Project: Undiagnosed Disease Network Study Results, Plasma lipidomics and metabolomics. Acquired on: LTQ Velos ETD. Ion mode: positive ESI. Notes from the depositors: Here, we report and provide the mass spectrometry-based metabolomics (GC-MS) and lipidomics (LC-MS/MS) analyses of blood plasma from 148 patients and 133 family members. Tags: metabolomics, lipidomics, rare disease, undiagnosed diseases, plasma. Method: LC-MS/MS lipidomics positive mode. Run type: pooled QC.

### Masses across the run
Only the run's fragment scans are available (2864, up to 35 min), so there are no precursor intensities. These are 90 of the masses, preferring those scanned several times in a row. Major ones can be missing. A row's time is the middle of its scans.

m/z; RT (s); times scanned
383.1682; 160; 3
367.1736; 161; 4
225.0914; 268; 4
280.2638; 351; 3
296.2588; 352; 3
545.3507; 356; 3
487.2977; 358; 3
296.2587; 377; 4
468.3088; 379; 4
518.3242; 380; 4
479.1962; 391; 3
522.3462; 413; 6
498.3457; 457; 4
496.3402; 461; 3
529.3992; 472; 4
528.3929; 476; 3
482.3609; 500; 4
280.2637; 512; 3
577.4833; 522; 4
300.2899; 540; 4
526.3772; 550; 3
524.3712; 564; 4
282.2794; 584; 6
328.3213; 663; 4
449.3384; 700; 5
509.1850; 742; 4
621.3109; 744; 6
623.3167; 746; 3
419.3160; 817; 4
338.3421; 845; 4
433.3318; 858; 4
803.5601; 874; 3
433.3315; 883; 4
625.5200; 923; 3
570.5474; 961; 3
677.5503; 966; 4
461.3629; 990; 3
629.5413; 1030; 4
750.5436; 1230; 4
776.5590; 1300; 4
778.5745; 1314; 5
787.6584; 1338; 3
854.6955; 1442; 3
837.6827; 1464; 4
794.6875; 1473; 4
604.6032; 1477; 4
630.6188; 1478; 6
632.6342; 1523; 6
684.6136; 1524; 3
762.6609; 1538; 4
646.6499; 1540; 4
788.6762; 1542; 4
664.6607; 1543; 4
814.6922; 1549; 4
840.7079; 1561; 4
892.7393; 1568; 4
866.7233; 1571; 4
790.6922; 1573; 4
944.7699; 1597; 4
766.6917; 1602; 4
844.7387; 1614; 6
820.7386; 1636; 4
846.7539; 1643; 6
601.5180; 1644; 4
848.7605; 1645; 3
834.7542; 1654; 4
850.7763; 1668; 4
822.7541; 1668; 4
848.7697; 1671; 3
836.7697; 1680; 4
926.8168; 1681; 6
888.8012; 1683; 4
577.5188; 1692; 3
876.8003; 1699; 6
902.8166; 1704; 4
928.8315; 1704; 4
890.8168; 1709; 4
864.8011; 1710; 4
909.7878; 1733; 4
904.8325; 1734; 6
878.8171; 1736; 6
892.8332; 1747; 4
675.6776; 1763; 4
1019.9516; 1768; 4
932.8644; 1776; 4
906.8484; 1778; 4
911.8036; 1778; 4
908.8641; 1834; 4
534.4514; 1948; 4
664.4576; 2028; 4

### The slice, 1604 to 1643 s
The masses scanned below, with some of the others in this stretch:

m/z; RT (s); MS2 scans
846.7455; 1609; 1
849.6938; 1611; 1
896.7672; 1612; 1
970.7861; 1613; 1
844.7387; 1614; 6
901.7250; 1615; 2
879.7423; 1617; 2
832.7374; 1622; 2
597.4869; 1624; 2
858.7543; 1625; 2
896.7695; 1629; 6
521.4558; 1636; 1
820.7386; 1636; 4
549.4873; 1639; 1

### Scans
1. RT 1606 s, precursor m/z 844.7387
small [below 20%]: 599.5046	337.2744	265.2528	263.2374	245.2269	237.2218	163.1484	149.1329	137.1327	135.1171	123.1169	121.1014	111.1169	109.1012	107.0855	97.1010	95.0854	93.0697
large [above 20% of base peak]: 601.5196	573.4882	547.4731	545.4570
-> Level 3: TG 50:4 | C53H94O6 | [M+NH4]+. Sum composition; the individual chains are not resolved.
Peak formulas, by exact mass: 93.0697: C7H9+ | 95.0854: C7H11+ | 97.1010: C7H13+ | 107.0855: C8H11+ | 109.1012: C8H13+ | 111.1169: C8H15+ | 121.1014: C9H13+ | 123.1169: C9H15+ | 135.1171: C10H15+ | 137.1327: C10H17+ | 149.1329: C11H17+ | 163.1484: C12H19+ | 237.2218: C16H29O+ | 245.2269: C18H29+ | 263.2374: C18H31O+ | 265.2528: C18H33O+ | 337.2744: C21H37O3+ | 545.4570: C35H61O4+ | 547.4731: C35H63O4+ | 573.4882: C37H65O4+ | 599.5046: C39H67O4+ | 601.5196: C39H69O4+

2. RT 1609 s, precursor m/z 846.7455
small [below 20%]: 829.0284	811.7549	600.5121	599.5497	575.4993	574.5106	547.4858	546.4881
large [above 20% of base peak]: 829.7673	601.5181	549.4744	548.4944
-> Tentative composition C53H98NO6+. The selected precursor is its M+2 isotope peak.

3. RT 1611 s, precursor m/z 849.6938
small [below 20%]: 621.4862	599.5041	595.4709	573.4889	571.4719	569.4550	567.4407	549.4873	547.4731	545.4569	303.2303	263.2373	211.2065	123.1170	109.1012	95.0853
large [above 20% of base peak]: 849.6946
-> Appears at about the same time as scan 1, and together they fit one molecule, C53H94O6, as [M+NH4]+ there and [M+Na]+ here. The ion is then C53H94NaO6+.
Peak formulas, by exact mass: 95.0853: C7H11+ | 109.1012: C8H13+ | 123.1170: C9H15+ | 211.2065: C14H27O+ | 263.2373: C18H31O+ | 303.2303: C18H32NaO2+ | 545.4569: C35H61O4+ | 547.4731: C35H63O4+ | 573.4889: C37H65O4+ | 599.5041: C39H67O4+ | 621.4862: C39H66NaO4+ | 849.6946: C53H94NaO6+ precursor

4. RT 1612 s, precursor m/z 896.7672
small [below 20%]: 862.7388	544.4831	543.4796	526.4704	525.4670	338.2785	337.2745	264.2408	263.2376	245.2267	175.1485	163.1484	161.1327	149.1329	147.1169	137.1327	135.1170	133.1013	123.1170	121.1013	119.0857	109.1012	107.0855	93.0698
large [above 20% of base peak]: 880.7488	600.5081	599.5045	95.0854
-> Lipid: TG 54:6 (C57H98O6, [M+NH4]+). Sum composition; the individual chains are not resolved.
Peak formulas, by exact mass: 93.0698: C7H9+ | 95.0854: C7H11+ | 107.0855: C8H11+ | 109.1012: C8H13+ | 119.0857: C9H11+ | 121.1013: C9H13+ | 123.1170: C9H15+ | 133.1013: C10H13+ | 135.1170: C10H15+ | 137.1327: C10H17+ | 147.1169: C11H15+ | 149.1329: C11H17+ | 161.1327: C12H17+ | 163.1484: C12H19+ | 175.1485: C13H19+ | 245.2267: C18H29+ | 263.2376: C18H31O+ | 337.2745: C21H37O3+ | 525.4670: C36H61O2+ | 543.4796: C36H63O3+ | 599.5045: C39H67O4+ | 880.7488: C57H100O6+•

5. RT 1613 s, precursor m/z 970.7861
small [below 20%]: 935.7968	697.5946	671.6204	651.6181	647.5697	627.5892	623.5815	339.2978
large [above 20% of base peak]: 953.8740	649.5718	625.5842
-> Tentative composition C63H104NO6+. A better scan would help confirm this.

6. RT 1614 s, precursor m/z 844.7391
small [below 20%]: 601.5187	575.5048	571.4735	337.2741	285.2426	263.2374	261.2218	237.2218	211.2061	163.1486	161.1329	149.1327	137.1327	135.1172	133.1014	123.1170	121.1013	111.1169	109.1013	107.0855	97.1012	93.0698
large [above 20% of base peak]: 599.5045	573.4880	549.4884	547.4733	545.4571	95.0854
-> [M+NH4]+ of TG 50:4, C53H94O6 (rule-based lipid annotation).
Peak formulas, by exact mass: 93.0698: C7H9+ | 95.0854: C7H11+ | 97.1012: C7H13+ | 107.0855: C8H11+ | 109.1013: C8H13+ | 111.1169: C8H15+ | 121.1013: C9H13+ | 123.1170: C9H15+ | 133.1014: C10H13+ | 135.1172: C10H15+ | 137.1327: C10H17+ | 149.1327: C11H17+ | 161.1329: C12H17+ | 163.1486: C12H19+ | 211.2061: C14H27O+ | 237.2218: C16H29O+ | 261.2218: C18H29O+ | 263.2374: C18H31O+ | 285.2426: C17H33O3+ | 337.2741: C21H37O3+ | 545.4571: C35H61O4+ | 547.4733: C35H63O4+ | 549.4884: C35H65O4+ | 571.4735: C37H63O4+ | 573.4880: C37H65O4+ | 575.5048: C37H67O4+ | 599.5045: C39H67O4+ | 601.5187: C39H69O4+

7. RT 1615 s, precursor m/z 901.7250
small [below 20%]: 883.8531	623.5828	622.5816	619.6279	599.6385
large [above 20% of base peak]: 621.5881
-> Appears at about the same time as scan 4, and together they fit one molecule, C57H98O6, as [M+NH4]+ there and [M+Na]+ here. The ion is then C57H98NaO6+.

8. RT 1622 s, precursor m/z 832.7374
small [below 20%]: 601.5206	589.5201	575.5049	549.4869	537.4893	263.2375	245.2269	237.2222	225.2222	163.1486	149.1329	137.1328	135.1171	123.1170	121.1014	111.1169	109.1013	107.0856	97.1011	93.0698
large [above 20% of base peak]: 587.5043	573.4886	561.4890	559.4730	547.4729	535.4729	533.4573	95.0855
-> Lipid: TG 49:3 (C52H94O6, [M+NH4]+).
Peak formulas, by exact mass: 93.0698: C7H9+ | 95.0855: C7H11+ | 97.1011: C7H13+ | 107.0856: C8H11+ | 109.1013: C8H13+ | 111.1169: C8H15+ | 121.1014: C9H13+ | 123.1170: C9H15+ | 135.1171: C10H15+ | 137.1328: C10H17+ | 149.1329: C11H17+ | 163.1486: C12H19+ | 225.2222: C15H29O+ | 237.2222: C16H29O+ | 245.2269: C18H29+ | 263.2375: C18H31O+ | 533.4573: C34H61O4+ | 535.4729: C34H63O4+ | 537.4893: C34H65O4+ | 547.4729: C35H63O4+ | 549.4869: C35H65O4+ | 559.4730: C36H63O4+ | 561.4890: C36H65O4+ | 573.4886: C37H65O4+ | 575.5049: C37H67O4+ | 587.5043: C38H67O4+ | 589.5201: C38H69O4+ | 601.5206: C39H69O4+

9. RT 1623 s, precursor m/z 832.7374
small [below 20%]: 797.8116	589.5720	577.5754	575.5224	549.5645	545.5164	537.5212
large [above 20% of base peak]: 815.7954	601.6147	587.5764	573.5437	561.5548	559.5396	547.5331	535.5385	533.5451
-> Tentative composition C52H98NO6+. Some main peaks are unassigned, so the spectrum may be mixed.

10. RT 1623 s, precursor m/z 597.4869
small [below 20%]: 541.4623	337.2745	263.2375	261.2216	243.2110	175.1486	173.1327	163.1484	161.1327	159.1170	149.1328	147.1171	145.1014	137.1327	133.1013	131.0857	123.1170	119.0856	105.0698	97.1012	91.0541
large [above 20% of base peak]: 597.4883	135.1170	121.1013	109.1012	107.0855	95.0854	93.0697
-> Tentative composition C39H65O4+.
Peak formulas, by exact mass: 91.0541: C7H7+ | 93.0697: C7H9+ | 95.0854: C7H11+ | 97.1012: C7H13+ | 105.0698: C8H9+ | 107.0855: C8H11+ | 109.1012: C8H13+ | 119.0856: C9H11+ | 121.1013: C9H13+ | 123.1170: C9H15+ | 131.0857: C10H11+ | 133.1013: C10H13+ | 135.1170: C10H15+ | 137.1327: C10H17+ | 145.1014: C11H13+ | 147.1171: C11H15+ | 149.1328: C11H17+ | 159.1170: C12H15+ | 161.1327: C12H17+ | 163.1484: C12H19+ | 173.1327: C13H17+ | 175.1486: C13H19+ | 243.2110: C18H27+ | 261.2216: C18H29O+ | 263.2375: C18H31O+ | 337.2745: C21H37O3+ | 541.4623: C36H61O3+ (loss of C3H4O) | 597.4883: C39H65O4+ precursor

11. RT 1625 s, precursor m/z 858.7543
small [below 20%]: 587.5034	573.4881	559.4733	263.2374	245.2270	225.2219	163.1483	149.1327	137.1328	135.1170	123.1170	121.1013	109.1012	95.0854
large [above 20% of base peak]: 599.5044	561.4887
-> Level 3: TG 51:4 | C54H96O6 | [M+NH4]+. Only the total of carbons and double bonds is known.
Peak formulas, by exact mass: 95.0854: C7H11+ | 109.1012: C8H13+ | 121.1013: C9H13+ | 123.1170: C9H15+ | 135.1170: C10H15+ | 137.1328: C10H17+ | 149.1327: C11H17+ | 163.1483: C12H19+ | 225.2219: C15H29O+ | 245.2270: C18H29+ | 263.2374: C18H31O+ | 559.4733: C36H63O4+ | 561.4887: C36H65O4+ | 573.4881: C37H65O4+ | 587.5034: C38H67O4+ | 599.5044: C39H67O4+

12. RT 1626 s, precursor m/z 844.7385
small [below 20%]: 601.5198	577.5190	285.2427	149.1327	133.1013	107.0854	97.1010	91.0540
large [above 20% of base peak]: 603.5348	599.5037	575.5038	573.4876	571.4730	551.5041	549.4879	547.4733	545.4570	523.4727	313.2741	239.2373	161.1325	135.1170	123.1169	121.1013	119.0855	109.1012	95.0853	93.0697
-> [M+NH4]+ of TG 50:4, C53H94O6 (rule-based lipid annotation).
Peak formulas, by exact mass: 91.0540: C7H7+ | 93.0697: C7H9+ | 95.0853: C7H11+ | 97.1010: C7H13+ | 107.0854: C8H11+ | 109.1012: C8H13+ | 119.0855: C9H11+ | 121.1013: C9H13+ | 123.1169: C9H15+ | 133.1013: C10H13+ | 135.1170: C10H15+ | 149.1327: C11H17+ | 161.1325: C12H17+ | 239.2373: C16H31O+ | 285.2427: C17H33O3+ | 313.2741: C19H37O3+ | 523.4727: C33H63O4+ | 545.4570: C35H61O4+ | 547.4733: C35H63O4+ | 549.4879: C35H65O4+ | 551.5041: C35H67O4+ | 571.4730: C37H63O4+ | 573.4876: C37H65O4+ | 575.5038: C37H67O4+ | 577.5190: C37H69O4+ | 599.5037: C39H67O4+ | 601.5198: C39H69O4+ | 603.5348: C39H71O4+

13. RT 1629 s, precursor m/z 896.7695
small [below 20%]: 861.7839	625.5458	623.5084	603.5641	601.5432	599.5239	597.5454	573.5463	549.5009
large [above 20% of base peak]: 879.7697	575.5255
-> Composition C57H102NO6+; not identified further. Class: Glycerolipids.
Peak formulas, by exact mass: 573.5463: C35H73O5+ | 575.5255: C34H71O6+ | 597.5454: C37H73O5+ | 599.5239: C36H71O6+ | 601.5432: C39H71NO3+• | 879.7697: C57H101NO5+•

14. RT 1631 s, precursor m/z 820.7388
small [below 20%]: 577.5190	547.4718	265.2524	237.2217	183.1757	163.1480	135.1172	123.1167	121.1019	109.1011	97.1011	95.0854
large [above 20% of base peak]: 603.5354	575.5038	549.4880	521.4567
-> triacylglycerol; TG 48:2; C51H94O6; [M+NH4]+. Sum composition; the individual chains are not resolved.
Peak formulas, by exact mass: 95.0854: C7H11+ | 97.1011: C7H13+ | 109.1011: C8H13+ | 121.1019: C9H13+ | 123.1167: C9H15+ | 135.1172: C10H15+ | 163.1480: C12H19+ | 237.2217: C16H29O+ | 265.2524: C18H33O+ | 521.4567: C33H61O4+ | 547.4718: C35H63O4+ | 549.4880: C35H65O4+ | 575.5038: C37H67O4+ | 577.5190: C37H69O4+ | 603.5354: C39H71O4+

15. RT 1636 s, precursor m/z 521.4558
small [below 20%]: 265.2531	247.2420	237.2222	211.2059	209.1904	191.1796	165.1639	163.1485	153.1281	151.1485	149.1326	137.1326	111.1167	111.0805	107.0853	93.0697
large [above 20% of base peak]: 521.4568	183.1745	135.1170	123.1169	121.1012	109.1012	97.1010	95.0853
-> C33H61O4+; most likely C33H62O5 as [M+H-H2O]+. No structure assigned. Class: Glycerolipids.
Peak formulas, by exact mass: 93.0697: C7H9+ | 95.0853: C7H11+ | 97.1010: C7H13+ | 107.0853: C8H11+ | 109.1012: C8H13+ | 111.0805: C7H11O+ | 111.1167: C8H15+ | 121.1012: C9H13+ | 123.1169: C9H15+ | 135.1170: C10H15+ | 137.1326: C10H17+ | 149.1326: C11H17+ | 151.1485: C11H19+ | 153.1281: C10H17O+ | 163.1485: C12H19+ | 165.1639: C12H21+ | 183.1745: C12H23O+ | 191.1796: C14H23+ | 209.1904: C14H25O+ | 211.2059: C14H27O+ | 237.2222: C16H29O+ | 247.2420: C18H31+ | 265.2531: C18H33O+ | 521.4568: C33H61O4+ precursor

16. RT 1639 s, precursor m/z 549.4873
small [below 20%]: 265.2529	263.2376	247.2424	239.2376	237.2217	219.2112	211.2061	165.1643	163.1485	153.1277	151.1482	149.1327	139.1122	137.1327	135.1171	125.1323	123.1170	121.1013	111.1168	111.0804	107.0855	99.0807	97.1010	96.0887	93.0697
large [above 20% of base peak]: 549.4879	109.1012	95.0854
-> Composition C35H65O4+; not identified further. Class: Glycerolipids.
Peak formulas, by exact mass: 93.0697: C7H9+ | 95.0854: C7H11+ | 97.1010: C7H13+ | 99.0807: C6H11O+ | 107.0855: C8H11+ | 109.1012: C8H13+ | 111.0804: C7H11O+ | 111.1168: C8H15+ | 121.1013: C9H13+ | 123.1170: C9H15+ | 125.1323: C9H17+ | 135.1171: C10H15+ | 137.1327: C10H17+ | 139.1122: C9H15O+ | 149.1327: C11H17+ | 151.1482: C11H19+ | 153.1277: C10H17O+ | 163.1485: C12H19+ | 165.1643: C12H21+ | 211.2061: C14H27O+ | 219.2112: C16H27+ | 237.2217: C16H29O+ | 239.2376: C16H31O+ | 247.2424: C18H31+ | 263.2376: C18H31O+ | 265.2529: C18H33O+ | 549.4879: C35H65O4+ precursor

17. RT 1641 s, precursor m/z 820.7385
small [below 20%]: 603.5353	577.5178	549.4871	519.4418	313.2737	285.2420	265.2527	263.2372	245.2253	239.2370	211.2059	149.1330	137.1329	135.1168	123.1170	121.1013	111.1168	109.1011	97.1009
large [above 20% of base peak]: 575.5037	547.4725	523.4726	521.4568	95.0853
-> Lipid: TG 48:2 (C51H94O6, [M+NH4]+). Sum composition; the individual chains are not resolved.
Peak formulas, by exact mass: 95.0853: C7H11+ | 97.1009: C7H13+ | 109.1011: C8H13+ | 111.1168: C8H15+ | 121.1013: C9H13+ | 123.1170: C9H15+ | 135.1168: C10H15+ | 137.1329: C10H17+ | 149.1330: C11H17+ | 211.2059: C14H27O+ | 239.2370: C16H31O+ | 263.2372: C18H31O+ | 265.2527: C18H33O+ | 285.2420: C17H33O3+ | 313.2737: C19H37O3+ | 519.4418: C33H59O4+ | 521.4568: C33H61O4+ | 523.4726: C33H63O4+ | 547.4725: C35H63O4+ | 549.4871: C35H65O4+ | 575.5037: C37H67O4+ | 577.5178: C37H69O4+ | 603.5353: C39H71O4+

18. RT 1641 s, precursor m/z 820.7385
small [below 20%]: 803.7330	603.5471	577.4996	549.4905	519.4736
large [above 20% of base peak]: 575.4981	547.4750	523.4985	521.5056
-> triacylglycerol; TG 48:2; C51H94O6; [M+NH4]+.

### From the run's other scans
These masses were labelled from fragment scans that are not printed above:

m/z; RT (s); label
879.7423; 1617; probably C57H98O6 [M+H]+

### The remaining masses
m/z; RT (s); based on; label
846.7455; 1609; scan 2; perhaps an isotope peak of C53H98NO6+
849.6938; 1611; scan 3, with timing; probably [M+Na]+ of the molecule that gives 844.7387 (TG 50:4)
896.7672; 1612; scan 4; TG 54:6, C57H98O6 [M+NH4]+
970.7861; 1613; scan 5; tentatively C63H104NO6+
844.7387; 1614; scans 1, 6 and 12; TG 50:4, C53H94O6 [M+NH4]+
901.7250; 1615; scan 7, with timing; probably [M+Na]+ of the molecule that gives 896.7672 (TG 54:6)
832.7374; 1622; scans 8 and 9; TG 49:3, C52H94O6 [M+NH4]+
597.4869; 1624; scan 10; tentatively C39H65O4+
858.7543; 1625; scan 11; TG 51:4, C54H96O6 [M+NH4]+
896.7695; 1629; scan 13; C57H102NO6+
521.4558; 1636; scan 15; probably C33H62O5 [M+H-H2O]+
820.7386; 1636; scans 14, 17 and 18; TG 48:2, C51H94O6 [M+NH4]+
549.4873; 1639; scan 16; C35H65O4+

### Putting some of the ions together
- At 1612 s, 2 masses probably come from one molecule, TG 54:6 (C57H98O6): 896.7672 [M+NH4]+ and 901.7250 [M+Na]+.
- At 1614 s, 2 masses probably come from one molecule, TG 50:4 (C53H94O6): 844.7387 [M+NH4]+ and 849.6938 [M+Na]+.